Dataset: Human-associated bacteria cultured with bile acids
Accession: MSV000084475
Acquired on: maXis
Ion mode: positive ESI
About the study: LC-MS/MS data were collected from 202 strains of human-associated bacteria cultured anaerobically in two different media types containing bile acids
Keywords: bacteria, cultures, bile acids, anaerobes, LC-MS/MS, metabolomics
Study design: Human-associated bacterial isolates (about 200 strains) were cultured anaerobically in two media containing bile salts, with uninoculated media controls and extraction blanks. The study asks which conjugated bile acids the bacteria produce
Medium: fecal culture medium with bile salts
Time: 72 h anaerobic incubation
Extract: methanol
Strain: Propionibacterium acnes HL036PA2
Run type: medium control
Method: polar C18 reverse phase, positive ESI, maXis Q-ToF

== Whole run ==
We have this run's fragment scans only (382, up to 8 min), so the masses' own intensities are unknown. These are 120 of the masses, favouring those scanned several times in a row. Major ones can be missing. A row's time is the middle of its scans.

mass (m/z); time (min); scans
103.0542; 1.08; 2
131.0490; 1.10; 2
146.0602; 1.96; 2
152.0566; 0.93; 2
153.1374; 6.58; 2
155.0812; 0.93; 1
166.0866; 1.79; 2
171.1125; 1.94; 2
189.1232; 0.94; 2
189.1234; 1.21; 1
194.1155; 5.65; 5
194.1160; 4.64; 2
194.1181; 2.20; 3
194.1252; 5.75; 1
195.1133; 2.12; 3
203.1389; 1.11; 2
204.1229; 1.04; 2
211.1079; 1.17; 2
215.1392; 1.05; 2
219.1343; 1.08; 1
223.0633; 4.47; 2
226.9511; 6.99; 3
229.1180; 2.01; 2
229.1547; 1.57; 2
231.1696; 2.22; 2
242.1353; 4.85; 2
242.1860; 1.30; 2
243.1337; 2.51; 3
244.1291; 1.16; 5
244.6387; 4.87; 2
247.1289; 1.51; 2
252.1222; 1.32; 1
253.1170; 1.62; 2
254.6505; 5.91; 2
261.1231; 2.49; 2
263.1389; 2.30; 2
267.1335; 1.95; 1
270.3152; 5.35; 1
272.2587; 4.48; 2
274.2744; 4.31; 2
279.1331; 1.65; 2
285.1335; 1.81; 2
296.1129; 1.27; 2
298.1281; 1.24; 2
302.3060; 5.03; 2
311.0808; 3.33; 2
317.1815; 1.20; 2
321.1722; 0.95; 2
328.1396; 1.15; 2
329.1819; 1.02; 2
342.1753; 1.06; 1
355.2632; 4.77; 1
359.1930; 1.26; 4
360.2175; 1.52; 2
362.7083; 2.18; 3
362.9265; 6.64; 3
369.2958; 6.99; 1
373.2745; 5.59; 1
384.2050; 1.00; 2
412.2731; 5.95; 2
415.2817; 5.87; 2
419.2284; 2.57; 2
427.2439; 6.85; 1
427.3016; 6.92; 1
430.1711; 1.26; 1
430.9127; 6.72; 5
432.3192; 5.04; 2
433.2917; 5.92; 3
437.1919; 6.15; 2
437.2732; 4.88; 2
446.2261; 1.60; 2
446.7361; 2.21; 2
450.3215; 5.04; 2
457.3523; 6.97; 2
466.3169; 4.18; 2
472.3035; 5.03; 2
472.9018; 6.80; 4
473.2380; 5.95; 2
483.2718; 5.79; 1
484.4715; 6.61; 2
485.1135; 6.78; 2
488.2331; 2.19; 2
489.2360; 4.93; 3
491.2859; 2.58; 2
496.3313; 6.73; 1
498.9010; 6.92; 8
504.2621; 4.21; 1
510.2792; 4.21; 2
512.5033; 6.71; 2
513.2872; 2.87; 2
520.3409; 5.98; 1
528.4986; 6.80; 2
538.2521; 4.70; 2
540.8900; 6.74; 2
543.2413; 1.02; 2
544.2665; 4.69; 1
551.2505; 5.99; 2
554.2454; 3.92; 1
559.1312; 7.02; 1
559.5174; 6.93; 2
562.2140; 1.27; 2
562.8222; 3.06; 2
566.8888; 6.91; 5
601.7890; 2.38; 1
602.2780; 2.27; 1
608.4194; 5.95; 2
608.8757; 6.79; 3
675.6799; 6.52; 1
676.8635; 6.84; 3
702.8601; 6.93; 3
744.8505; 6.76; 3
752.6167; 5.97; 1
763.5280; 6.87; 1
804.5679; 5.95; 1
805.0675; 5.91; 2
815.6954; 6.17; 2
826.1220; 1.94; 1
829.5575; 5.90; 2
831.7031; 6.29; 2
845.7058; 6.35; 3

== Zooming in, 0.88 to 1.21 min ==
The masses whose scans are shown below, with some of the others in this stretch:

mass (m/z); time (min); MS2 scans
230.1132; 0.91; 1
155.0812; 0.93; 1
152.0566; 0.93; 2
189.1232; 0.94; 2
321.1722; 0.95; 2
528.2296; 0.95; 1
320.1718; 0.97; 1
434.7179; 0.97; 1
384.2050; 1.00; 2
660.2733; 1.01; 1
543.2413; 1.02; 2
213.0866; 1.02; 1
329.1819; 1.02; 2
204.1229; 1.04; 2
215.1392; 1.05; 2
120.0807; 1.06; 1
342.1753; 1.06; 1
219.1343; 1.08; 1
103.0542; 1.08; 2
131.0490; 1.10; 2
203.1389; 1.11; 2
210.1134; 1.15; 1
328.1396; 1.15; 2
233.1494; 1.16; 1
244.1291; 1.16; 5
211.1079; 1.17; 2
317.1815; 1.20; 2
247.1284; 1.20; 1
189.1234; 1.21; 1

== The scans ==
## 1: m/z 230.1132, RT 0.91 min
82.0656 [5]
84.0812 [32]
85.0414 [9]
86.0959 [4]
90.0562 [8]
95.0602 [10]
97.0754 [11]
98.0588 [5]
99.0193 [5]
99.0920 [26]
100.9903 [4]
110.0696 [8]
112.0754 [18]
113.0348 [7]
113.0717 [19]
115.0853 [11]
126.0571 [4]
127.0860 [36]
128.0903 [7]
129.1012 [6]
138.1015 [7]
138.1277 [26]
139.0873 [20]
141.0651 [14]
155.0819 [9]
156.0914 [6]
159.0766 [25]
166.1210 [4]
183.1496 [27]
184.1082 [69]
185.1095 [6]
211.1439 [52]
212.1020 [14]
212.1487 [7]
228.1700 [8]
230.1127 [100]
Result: C9H16N3O4+; most likely C9H15N3O4 as [M+H]+. No structure assigned.
Possible structures for C9H15N3O4 [M+H]+ (probability):
- C=C(NC(=O)C(C)N)C(=O)NC(C)C(=O)O (in silico) 10%
- something else 90%
Peaks:
- 82.0656 = C5H8N+
- 84.0812 = C5H10N+
- 86.0959 = C5H12N+
- 95.0602 = C5H7N2+
- 97.0754 = C5H9N2+
- 99.0193 = C3H3N2O2+
- 99.0920 = C5H11N2+
- 112.0754 = C6H10NO+
- 113.0348 = C4H5N2O2+
- 113.0717 = C5H9N2O+
- 127.0860 = C6H11N2O+
- 139.0873 = C7H11N2O+ (loss of C2H5NO3)
- 141.0651 = C6H9N2O2+ (loss of C3H7NO2)
- 155.0819 = C7H11N2O2+ (loss of C2H5NO2)
- 159.0766 = C6H11N2O3+ (loss of C3H5NO)
- 184.1082 = C8H14N3O2+ (loss of CH2O2)
- 212.1020 = C9H14N3O3+ (loss of H2O)
- 230.1127 = C9H16N3O4+ (precursor)

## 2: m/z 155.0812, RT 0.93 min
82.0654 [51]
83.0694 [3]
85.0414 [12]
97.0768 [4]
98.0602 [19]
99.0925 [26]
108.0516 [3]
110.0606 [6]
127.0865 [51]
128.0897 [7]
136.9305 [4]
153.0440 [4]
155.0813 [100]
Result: Likely Cyclo-prolylglycine, O=C1NCC(=O)N2CCCC12 or a close isomer (C7H10N2O2, [M+H]+).
Peaks:
- 82.0654 = C5H8N+ (loss of C2H3NO2)
- 97.0768 = C5H9N2+ (loss of C2H2O2)
- 98.0602 = C5H8NO+ (loss of C2H3NO)
- 99.0925 = C5H11N2+ (loss of C2O2)
- 110.0606 = C6H8NO+ (loss of CH3NO)
- 127.0865 = C6H11N2O+ (loss of CO)
- 155.0813 = C7H11N2O2+ (precursor)

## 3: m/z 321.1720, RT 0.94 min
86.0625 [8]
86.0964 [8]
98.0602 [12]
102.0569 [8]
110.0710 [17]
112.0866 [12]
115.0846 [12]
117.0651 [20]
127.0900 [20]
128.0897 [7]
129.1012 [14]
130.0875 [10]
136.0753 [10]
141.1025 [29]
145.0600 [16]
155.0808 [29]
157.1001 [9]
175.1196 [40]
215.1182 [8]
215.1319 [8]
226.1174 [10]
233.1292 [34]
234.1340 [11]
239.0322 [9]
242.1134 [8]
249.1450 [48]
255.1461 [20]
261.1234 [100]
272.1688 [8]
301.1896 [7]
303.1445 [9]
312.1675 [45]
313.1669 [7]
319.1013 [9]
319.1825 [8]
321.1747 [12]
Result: Small ions: 141.1025 C7H13N2O+, 117.0651 C4H9N2O2+, 112.0866 C5H10N3+, 110.0710 C5H8N3+, 98.0602 C5H8NO+, 86.0964 C5H12N+.

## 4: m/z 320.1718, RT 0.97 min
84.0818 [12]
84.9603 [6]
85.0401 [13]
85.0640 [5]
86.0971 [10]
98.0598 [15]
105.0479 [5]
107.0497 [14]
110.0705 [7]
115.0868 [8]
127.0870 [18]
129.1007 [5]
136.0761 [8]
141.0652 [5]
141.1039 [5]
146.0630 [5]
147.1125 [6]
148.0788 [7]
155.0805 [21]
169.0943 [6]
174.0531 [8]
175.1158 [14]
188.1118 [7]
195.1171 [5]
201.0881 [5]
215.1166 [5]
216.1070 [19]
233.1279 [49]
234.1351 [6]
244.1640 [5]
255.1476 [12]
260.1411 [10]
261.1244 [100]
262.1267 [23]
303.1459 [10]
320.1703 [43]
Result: [M+H]+ of C15H21N5O3; a weak lead is N=C(N)NCCCC1NC(=O)C(Cc2ccc(O)cc2)NC1=O or something close to it.
Peaks:
- 85.0401 = C3H5N2O+
- 85.0640 = C5H9O+
- 86.0971 = C5H12N+
- 98.0598 = C5H8NO+
- 107.0497 = C7H7O+
- 110.0705 = C5H8N3+
- 115.0868 = C5H11N2O+
- 127.0870 = C6H11N2O+
- 136.0761 = C8H10NO+
- 141.0652 = C6H9N2O2+
- 147.1125 = C6H15N2O2+
- 233.1279 = C13H17N2O2+ (loss of C2H5N3O)
- 234.1351 = C11H16N5O+ (loss of C4H6O2)
- 255.1476 = C14H17N5+•
- 261.1244 = C14H17N2O3+ (loss of CH5N3)
- 303.1459 = C15H19N4O3+ (loss of NH3)
- 320.1703 = C15H22N5O3+ (precursor)

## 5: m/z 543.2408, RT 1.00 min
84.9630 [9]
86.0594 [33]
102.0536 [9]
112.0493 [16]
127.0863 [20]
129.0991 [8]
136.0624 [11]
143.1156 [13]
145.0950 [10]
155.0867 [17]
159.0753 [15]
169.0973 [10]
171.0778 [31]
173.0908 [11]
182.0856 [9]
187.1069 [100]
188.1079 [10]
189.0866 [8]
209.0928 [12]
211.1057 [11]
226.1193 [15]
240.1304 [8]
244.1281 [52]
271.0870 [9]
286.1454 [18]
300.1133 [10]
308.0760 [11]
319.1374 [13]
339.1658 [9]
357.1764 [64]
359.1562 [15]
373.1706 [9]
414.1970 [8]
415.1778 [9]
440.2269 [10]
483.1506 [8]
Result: C22H35N6O10+; most likely C22H34N6O10 as [M+H]+. No structure assigned. This scan alone may not settle the call.
Peaks:
- 86.0594 = C4H8NO+
- 127.0863 = C6H11N2O+
- 136.0624 = C5H6N5+
- 169.0973 = C8H13N2O2+
- 187.1069 = C8H15N2O3+
- 189.0866 = C7H13N2O4+
- 209.0928 = C10H13N2O3+
- 226.1193 = C10H16N3O3+
- 240.1304 = C6H18N5O5+
- 286.1454 = C17H20NO3+
- 300.1133 = C7H18N5O8+
- 308.0760 = C14H14NO7+
- 359.1562 = C14H23N4O7+
- 373.1706 = C15H25N4O7+
- 414.1970 = C17H28N5O7+
- 415.1778 = C12H27N6O10+
- 440.2269 = C20H32N4O7+•

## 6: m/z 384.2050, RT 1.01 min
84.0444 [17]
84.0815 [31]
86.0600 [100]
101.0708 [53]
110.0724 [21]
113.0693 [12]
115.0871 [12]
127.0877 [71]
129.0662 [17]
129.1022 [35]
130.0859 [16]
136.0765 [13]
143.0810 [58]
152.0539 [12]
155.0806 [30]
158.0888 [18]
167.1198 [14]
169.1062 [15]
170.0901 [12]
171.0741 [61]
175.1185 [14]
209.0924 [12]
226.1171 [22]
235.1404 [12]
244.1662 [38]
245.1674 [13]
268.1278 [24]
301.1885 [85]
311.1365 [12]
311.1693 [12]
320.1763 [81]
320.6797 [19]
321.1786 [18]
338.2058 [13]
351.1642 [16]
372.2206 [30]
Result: Small ions: 143.0810 C6H11N2O2+, 136.0765 C8H10NO+, 115.0871 C5H11N2O+, 101.0708 C4H9N2O+, 86.0600 C4H8NO+, 84.0815 C5H10N+, 84.0444 C4H6NO+.

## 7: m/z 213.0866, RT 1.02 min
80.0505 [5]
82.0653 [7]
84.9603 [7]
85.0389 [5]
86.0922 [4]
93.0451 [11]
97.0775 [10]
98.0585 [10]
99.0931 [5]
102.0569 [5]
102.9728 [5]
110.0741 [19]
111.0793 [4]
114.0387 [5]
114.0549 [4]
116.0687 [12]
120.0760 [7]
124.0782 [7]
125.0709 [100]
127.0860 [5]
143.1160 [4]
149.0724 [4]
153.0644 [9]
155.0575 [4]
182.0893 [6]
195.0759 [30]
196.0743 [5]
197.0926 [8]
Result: C9H13N2O4+; most likely C9H12N2O4 as [M+H]+. No structure assigned.
Peaks:
- 82.0653 = C5H8N+
- 85.0389 = C3H5N2O+
- 93.0451 = C5H5N2+
- 114.0549 = C5H8NO2+ (loss of C4H5NO2)
- 125.0709 = C6H9N2O+ (loss of C3H4O3)
- 127.0860 = C6H11N2O+ (loss of C3H2O3)
- 195.0759 = C9H11N2O3+ (loss of H2O)

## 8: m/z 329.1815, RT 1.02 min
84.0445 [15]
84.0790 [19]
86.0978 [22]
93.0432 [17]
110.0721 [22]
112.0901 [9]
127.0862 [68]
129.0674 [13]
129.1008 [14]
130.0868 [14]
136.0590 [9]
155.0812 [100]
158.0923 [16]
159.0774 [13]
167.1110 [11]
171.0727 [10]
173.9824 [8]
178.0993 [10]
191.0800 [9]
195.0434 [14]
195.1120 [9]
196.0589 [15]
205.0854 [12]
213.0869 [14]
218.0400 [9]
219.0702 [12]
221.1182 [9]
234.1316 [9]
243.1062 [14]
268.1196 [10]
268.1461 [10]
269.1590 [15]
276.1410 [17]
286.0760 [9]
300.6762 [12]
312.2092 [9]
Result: Ion formula probably C14H25N4O5+.
Peaks:
- 84.0445 = C4H6NO+
- 110.0721 = C5H8N3+
- 127.0862 = C6H11N2O+
- 130.0868 = C6H12NO2+
- 155.0812 = C7H11N2O2+
- 158.0923 = C6H12N3O2+
- 195.1120 = C10H15N2O2+
- 196.0589 = C7H8N4O3+•
- 205.0854 = C12H13O3+
- 213.0869 = C9H13N2O4+

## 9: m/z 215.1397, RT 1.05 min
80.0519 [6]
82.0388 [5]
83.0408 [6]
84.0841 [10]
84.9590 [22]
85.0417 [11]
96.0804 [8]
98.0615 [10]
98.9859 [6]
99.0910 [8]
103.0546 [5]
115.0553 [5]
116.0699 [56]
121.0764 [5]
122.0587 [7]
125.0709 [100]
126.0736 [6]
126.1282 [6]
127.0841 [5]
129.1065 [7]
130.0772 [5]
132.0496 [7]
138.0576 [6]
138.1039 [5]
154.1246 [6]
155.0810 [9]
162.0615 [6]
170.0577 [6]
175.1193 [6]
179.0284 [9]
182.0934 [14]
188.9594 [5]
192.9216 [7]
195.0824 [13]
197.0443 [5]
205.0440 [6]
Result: C10H19N2O3+; most likely C10H18N2O3 as [M+H]+. No structure assigned. This scan alone may not settle the call.
Possible structures for C10H18N2O3 [M+H]+ (probability):
- Valylproline, CC(C)C(N)C(=O)N1CCCC1C(=O)O 22%
- something else 78%
Peaks:
- 96.0804 = C6H10N+
- 99.0910 = C5H11N2+
- 103.0546 = C8H7+
- 116.0699 = C5H10NO2+ (loss of C5H9NO)
- 121.0764 = C7H9N2+
- 125.0709 = C6H9N2O+ (loss of C4H10O2)
- 126.1282 = C8H16N+ (loss of C2H3NO3)
- 155.0810 = C7H11N2O2+ (loss of C3H8O)
- 182.0934 = C10H14O3+•

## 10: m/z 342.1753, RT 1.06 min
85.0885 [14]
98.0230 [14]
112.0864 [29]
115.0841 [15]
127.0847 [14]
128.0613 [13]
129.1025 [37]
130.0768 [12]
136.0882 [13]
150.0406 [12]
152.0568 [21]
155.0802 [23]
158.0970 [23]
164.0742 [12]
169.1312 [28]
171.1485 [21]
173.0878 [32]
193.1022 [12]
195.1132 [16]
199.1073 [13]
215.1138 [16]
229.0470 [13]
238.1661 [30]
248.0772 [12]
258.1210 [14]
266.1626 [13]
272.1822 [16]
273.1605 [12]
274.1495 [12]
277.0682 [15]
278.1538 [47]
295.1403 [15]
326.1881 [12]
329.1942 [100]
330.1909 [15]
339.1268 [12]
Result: Small ions: 158.0970 C11H12N+, 129.1025 C6H13N2O+, 112.0864 C5H10N3+, 98.0230 C4H4NO2+.

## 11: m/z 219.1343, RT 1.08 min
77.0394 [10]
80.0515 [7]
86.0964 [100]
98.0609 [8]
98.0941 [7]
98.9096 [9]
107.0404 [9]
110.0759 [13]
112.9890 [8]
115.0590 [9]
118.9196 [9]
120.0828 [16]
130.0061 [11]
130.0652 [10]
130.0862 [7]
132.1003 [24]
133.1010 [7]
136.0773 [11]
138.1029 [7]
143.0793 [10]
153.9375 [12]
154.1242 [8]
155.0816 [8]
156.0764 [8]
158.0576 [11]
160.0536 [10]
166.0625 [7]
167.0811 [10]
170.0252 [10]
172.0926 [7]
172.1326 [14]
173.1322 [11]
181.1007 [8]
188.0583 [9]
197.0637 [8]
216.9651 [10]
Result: Ion formula probably C9H19N2O4+.

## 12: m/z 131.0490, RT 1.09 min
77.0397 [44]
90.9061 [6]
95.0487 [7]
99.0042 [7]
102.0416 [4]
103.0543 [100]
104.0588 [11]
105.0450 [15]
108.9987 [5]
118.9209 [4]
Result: Composition C9H7O+; not identified further. This scan alone may not settle the call.
Peaks:
- 103.0543 = C8H7+ (loss of CO)

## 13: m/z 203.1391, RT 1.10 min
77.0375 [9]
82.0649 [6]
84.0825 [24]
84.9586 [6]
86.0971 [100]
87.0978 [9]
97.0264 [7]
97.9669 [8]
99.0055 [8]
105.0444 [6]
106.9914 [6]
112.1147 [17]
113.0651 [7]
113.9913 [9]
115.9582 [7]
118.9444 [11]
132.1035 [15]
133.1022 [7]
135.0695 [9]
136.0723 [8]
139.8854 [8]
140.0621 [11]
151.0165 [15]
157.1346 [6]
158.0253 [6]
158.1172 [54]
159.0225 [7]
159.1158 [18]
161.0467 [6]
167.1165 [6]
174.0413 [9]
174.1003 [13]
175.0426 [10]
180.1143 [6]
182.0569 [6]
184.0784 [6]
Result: C9H19N2O3+; most likely C9H18N2O3 as [M+H]+. No structure assigned.
Peaks:
- 82.0649 = C5H8N+
- 86.0971 = C5H12N+
- 105.0444 = C6H5N2+
- 158.1172 = C8H16NO2+ (loss of CH3NO)

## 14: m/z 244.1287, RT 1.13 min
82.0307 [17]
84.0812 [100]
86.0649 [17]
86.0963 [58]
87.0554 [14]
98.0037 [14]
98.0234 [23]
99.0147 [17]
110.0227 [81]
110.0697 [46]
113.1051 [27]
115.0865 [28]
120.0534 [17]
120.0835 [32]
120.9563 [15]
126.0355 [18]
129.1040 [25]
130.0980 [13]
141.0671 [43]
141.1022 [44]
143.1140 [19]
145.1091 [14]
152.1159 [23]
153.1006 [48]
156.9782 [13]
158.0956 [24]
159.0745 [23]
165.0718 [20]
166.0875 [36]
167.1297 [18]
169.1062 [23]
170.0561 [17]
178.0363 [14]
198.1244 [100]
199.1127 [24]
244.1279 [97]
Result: Ion formula probably C10H18N3O4+.

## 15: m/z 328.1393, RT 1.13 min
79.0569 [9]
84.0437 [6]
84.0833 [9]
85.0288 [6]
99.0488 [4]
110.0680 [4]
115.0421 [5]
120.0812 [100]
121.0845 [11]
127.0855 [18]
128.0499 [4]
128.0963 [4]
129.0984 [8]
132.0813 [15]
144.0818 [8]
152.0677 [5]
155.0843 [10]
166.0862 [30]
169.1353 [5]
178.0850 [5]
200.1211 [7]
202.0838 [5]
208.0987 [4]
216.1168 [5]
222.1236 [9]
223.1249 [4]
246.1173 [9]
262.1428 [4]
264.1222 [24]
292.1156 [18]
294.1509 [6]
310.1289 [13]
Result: C15H22NO7+; most likely C15H21NO7 as [M+H]+. No structure assigned.
Peaks:
- 84.0437 = C4H6NO+
- 85.0288 = C4H5O2+
- 120.0812 = C8H10N+
- 128.0499 = C9H6N+
- 132.0813 = C9H10N+
- 166.0862 = C9H12NO2+
- 264.1222 = C14H18NO4+ (loss of CH2O2 + H2O)
- 310.1289 = C15H20NO6+ (loss of H2O)

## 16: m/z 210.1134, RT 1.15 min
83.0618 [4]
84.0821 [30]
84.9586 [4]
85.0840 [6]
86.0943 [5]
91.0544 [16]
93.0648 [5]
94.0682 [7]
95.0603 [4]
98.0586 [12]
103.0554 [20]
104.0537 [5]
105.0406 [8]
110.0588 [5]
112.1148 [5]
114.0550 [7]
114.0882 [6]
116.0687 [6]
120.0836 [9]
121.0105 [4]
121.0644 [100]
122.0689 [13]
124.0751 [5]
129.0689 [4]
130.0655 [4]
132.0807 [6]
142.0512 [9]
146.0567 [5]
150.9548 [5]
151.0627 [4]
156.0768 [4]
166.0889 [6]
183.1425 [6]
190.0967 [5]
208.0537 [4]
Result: Composition C11H16NO3+; not identified further. This scan alone may not settle the call.
Peaks:
- 91.0544 = C7H7+
- 114.0550 = C5H8NO2+ (loss of C6H8O)
- 121.0644 = C8H9O+ (loss of C3H7NO2)
- 124.0751 = C7H10NO+ (loss of C4H6O2)
- 129.0689 = C10H9+
- 130.0655 = C9H8N+
- 132.0807 = C9H10N+ (loss of C2H6O3)

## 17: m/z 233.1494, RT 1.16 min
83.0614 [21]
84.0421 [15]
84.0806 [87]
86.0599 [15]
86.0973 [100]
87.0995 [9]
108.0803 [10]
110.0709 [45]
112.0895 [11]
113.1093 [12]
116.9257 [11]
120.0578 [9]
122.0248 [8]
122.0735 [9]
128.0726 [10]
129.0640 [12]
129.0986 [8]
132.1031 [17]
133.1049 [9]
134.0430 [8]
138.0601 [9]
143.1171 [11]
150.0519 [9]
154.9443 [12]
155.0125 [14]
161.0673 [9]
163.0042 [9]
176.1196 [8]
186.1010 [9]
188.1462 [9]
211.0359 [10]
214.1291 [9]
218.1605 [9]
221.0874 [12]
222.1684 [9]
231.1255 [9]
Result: C10H21N2O4+; most likely C10H20N2O4 as [M+H]+. No structure assigned.
Peaks:
- 84.0806 = C5H10N+
- 86.0599 = C4H8NO+
- 86.0973 = C5H12N+
- 108.0803 = C7H10N+
- 143.1171 = C7H15N2O+ (loss of C3H6O3)

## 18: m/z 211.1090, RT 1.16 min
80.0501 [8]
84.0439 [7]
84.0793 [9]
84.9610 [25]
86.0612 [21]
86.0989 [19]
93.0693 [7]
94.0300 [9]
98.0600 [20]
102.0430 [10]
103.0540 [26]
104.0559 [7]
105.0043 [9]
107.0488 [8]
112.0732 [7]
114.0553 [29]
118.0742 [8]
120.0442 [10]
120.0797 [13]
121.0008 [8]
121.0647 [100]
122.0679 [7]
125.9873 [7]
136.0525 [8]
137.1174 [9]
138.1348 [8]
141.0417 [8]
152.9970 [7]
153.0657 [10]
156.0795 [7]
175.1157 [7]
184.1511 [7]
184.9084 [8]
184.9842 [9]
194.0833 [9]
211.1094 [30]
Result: C10H15N2O3+; most likely C10H14N2O3 as [M+H]+. No structure assigned. This scan alone may not settle the call.
Peaks:
- 80.0501 = C5H6N+
- 84.0439 = C4H6NO+
- 93.0693 = C7H9+
- 98.0600 = C5H8NO+
- 103.0540 = C8H7+
- 107.0488 = C7H7O+
- 114.0553 = C5H8NO2+ (loss of C5H7NO)
- 120.0442 = C7H6NO+ (loss of C3H9NO2)
- 121.0647 = C8H9O+ (loss of C2H6N2O2)
- 153.0657 = C7H9N2O2+ (loss of C3H6O)
- 211.1094 = C10H15N2O3+ (precursor)

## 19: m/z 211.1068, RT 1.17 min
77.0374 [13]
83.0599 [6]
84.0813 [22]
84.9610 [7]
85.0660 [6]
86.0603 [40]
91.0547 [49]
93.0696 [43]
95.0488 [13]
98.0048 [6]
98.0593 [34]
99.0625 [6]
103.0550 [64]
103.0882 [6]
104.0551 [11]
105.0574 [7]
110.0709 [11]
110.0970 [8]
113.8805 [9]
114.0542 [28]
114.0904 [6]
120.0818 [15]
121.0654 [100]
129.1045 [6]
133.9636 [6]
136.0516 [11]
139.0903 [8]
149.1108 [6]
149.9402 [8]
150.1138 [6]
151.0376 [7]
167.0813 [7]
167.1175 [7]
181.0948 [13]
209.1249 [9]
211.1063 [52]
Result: C10H15N2O3+; most likely C10H14N2O3 as [M+H]+. No structure assigned. This scan alone may not settle the call.
Peaks:
- 83.0599 = C4H7N2+
- 84.0813 = C5H10N+
- 86.0603 = C4H8NO+
- 91.0547 = C7H7+
- 93.0696 = C7H9+
- 95.0488 = C6H7O+
- 98.0593 = C5H8NO+
- 103.0550 = C8H7+
- 110.0970 = C7H12N+
- 114.0542 = C5H8NO2+ (loss of C5H7NO)
- 114.0904 = C6H12NO+ (loss of C4H3NO2)
- 121.0654 = C8H9O+ (loss of C2H6N2O2)
- 136.0516 = C8H8O2+•
- 167.0813 = C8H11N2O2+ (loss of C2H4O)
- 167.1175 = C9H15N2O+ (loss of CO2)
- 211.1063 = C10H15N2O3+ (precursor)

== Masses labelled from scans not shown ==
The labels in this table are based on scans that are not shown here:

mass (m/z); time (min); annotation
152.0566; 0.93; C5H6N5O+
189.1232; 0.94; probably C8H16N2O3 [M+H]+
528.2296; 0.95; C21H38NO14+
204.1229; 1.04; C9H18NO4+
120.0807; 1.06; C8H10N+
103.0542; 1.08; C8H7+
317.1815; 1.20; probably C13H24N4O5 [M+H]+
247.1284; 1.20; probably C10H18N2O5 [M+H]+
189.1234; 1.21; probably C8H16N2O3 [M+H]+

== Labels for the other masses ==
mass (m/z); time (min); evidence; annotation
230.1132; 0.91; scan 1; probably C9H15N3O4 [M+H]+
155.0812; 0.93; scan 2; likely Cyclo-prolylglycine or an isomer, C7H10N2O2 [M+H]+
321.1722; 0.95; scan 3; unknown
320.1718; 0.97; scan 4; tentatively N=C(N)NCCCC1NC(=O)C(Cc2ccc(O)cc2)NC1=O or an isomer, C15H21N5O3 [M+H]+
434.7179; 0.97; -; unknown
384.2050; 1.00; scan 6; unknown
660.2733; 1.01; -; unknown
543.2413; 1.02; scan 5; probably C22H34N6O10 [M+H]+
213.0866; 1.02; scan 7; probably C9H12N2O4 [M+H]+
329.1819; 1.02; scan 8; tentatively C14H25N4O5+
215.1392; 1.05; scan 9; probably C10H18N2O3 [M+H]+
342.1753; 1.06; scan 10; unknown
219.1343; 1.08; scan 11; tentatively C9H19N2O4+
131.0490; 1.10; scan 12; probably C9H7O+
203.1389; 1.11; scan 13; probably C9H18N2O3 [M+H]+
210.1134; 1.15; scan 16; probably C11H16NO3+
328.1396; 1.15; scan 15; probably C15H21NO7 [M+H]+
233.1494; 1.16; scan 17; probably C10H20N2O4 [M+H]+
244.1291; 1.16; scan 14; tentatively C10H18N3O4+
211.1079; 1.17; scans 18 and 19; probably C10H14N2O3 [M+H]+